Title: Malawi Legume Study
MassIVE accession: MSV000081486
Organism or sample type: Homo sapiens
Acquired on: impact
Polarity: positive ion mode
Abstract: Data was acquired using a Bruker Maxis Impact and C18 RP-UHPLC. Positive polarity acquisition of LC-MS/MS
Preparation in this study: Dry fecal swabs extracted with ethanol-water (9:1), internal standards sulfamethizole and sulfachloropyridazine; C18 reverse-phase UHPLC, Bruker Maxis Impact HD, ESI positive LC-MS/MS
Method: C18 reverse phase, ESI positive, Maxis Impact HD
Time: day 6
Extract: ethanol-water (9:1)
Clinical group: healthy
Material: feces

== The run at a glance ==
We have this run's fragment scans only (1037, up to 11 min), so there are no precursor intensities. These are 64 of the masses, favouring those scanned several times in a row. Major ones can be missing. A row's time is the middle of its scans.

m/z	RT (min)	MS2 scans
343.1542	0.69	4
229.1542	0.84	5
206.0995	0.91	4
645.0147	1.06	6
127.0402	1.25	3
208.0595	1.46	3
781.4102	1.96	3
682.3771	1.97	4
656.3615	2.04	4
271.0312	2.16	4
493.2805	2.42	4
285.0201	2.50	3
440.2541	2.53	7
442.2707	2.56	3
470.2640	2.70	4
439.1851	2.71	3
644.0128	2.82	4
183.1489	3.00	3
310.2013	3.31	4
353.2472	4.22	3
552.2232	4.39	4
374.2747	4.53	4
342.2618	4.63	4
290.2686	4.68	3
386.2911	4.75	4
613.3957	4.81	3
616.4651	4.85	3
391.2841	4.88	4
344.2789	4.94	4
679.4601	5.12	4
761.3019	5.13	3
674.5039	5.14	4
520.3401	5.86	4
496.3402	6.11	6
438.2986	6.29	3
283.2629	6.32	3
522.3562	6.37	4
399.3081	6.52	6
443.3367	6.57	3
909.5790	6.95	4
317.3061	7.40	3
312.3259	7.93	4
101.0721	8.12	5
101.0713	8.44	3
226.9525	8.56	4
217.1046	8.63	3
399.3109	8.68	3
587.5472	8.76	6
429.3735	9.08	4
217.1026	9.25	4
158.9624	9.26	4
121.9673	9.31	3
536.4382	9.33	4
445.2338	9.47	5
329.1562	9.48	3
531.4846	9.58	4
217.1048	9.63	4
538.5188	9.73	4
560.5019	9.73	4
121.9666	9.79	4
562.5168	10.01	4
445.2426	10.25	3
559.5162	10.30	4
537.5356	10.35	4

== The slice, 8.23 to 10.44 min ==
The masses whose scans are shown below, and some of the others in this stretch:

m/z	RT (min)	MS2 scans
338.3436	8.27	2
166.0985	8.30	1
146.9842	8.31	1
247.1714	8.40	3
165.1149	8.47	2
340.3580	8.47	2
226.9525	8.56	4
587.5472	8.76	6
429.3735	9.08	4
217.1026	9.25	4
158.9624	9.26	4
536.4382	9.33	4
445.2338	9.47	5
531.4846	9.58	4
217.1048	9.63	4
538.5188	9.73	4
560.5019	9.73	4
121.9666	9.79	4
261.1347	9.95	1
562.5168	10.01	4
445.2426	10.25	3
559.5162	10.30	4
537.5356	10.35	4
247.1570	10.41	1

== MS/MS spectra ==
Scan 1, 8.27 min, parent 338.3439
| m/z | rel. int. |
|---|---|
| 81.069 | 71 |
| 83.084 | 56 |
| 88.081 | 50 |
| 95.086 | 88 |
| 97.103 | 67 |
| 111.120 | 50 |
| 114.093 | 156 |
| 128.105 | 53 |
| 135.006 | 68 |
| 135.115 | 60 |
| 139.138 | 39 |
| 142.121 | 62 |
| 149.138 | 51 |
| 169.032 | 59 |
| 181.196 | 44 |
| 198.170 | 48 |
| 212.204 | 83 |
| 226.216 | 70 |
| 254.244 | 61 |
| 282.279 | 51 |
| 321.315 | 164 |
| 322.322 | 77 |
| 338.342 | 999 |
A weak lead: FA 22:1 amide, C22H43NO, [M+H]+.

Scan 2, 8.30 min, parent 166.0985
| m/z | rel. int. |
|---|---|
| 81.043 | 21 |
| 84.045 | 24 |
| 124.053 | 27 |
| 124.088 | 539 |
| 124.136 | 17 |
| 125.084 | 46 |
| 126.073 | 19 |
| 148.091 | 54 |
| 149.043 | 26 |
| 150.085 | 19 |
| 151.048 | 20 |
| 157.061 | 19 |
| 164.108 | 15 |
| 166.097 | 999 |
Ion C8H12N3O+, likely [M+H]+ of C8H11N3O; structure open. A better scan would help confirm this. Confidence 0.79.
Structure candidates for C8H11N3O [M+H]+, most likely first: N-(2,5-dimethylpyrimidin-4-yl)acetamide, CC(=O)Nc1nc(C)ncc1C (in silico) 6% | N-(2,6-dimethylpyrimidin-4-yl)acetamide, CC(=O)Nc1cc(C)nc(C)n1 (in silico) 4% | N-(4,6-dimethylpyrimidin-2-yl)acetamide, CC(=O)Nc1nc(C)cc(C)n1 4% | not listed 86%
Annotated peaks: m/z 84.045 C4H6NO+ loss of C4H6N2 | m/z 124.088 C6H10N3+ loss of C2H2O | m/z 166.097 C8H12N3O+ (precursor)

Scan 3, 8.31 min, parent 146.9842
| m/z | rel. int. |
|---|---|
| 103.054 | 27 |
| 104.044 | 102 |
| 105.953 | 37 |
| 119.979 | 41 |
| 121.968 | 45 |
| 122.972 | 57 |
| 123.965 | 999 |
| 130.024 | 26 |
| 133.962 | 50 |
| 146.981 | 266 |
Reads as inorganic or metal-containing ion. Confidence 0.80.

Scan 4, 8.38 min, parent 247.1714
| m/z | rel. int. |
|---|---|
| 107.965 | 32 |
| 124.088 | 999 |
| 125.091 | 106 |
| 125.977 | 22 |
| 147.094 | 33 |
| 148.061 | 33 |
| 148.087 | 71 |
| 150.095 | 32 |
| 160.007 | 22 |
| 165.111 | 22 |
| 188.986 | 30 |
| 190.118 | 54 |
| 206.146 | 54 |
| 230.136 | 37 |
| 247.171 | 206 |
Ion formula probably C16H23O2+. A better scan would help confirm this. Confidence 0.70.

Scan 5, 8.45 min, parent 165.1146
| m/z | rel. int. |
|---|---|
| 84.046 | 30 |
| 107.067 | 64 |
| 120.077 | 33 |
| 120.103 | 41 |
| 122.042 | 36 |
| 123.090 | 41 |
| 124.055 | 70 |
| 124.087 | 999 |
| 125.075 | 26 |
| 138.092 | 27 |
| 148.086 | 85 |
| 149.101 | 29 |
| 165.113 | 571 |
Ion formula probably C8H13N4+. A better scan would help confirm this. Confidence 0.68.
Annotated peaks: m/z 124.087 C6H10N3+ loss of C2H3N | m/z 148.086 C8H10N3+ loss of NH3 | m/z 165.113 C8H13N4+ (precursor)

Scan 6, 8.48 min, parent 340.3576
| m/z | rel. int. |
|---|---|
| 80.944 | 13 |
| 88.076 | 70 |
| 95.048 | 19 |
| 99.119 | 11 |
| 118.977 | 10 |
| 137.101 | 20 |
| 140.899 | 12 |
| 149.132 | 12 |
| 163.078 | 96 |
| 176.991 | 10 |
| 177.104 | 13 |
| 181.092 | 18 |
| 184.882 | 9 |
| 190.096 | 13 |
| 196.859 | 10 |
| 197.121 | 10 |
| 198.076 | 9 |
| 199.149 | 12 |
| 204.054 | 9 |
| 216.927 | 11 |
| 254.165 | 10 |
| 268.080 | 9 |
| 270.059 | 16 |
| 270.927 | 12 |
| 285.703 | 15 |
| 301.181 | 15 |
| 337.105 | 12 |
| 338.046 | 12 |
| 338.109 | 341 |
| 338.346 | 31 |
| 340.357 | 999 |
Ion formula probably C22H46NO+. A better scan would help confirm this.

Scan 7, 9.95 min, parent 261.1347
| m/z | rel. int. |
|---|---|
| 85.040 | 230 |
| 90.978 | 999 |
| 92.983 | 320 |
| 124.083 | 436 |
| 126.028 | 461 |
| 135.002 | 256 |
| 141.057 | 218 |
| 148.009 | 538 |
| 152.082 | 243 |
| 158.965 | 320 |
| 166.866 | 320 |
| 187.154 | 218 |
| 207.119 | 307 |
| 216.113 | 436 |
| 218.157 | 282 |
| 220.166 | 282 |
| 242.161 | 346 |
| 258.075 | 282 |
Losses from the precursor: CH3NO to 216.113. Fragments with one fitting formula: 85.040 C3H5N2O+.

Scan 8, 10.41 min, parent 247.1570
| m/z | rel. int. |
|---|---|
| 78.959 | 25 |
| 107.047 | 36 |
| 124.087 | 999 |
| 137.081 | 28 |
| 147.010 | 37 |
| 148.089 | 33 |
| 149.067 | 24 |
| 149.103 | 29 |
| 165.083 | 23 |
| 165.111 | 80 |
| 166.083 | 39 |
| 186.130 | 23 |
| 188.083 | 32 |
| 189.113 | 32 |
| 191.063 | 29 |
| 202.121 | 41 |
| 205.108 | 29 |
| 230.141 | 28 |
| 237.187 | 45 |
Tentative formulas, best first: C13H19N4O+ 0.08.

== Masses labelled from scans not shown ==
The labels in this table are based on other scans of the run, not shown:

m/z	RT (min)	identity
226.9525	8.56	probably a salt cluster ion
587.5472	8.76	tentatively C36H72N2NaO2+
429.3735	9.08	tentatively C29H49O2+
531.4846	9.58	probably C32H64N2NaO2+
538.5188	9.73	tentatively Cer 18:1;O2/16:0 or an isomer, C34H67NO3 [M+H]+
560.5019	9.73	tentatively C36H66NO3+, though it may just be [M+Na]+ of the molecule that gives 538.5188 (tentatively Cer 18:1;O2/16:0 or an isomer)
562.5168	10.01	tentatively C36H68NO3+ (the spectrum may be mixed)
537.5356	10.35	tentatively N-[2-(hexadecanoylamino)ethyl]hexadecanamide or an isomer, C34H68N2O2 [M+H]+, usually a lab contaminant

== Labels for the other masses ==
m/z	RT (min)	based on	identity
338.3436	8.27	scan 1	tentatively FA 22:1 amide, C22H43NO [M+H]+, usually a lab contaminant
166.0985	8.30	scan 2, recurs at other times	probably C8H11N3O [M+H]+ (perhaps background, or a peak's tail)
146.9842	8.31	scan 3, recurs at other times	probably an inorganic or metal-containing ion (perhaps background, or a peak's tail)
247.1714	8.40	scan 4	tentatively C16H23O2+
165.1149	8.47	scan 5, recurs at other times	tentatively C8H13N4+ (perhaps background, or a peak's tail)
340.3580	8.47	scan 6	tentatively C22H46NO+
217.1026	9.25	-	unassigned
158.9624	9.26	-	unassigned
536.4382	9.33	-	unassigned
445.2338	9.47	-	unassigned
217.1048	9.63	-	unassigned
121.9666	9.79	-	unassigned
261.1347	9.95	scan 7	unassigned
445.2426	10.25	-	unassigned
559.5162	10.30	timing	probably [M+Na]+ of the molecule that gives 537.5356 (tentatively N-[2-(hexadecanoylamino)ethyl]hexadecanamide or an isomer), usually a lab contaminant
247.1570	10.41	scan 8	unassigned

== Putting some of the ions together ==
- At 10.35 min, 2 masses probably come from one molecule, tentatively N-[2-(hexadecanoylamino)ethyl]hexadecanamide or an isomer (C34H68N2O2), usually a lab contaminant: 537.5356 [M+H]+ and 559.5162 [M+Na]+.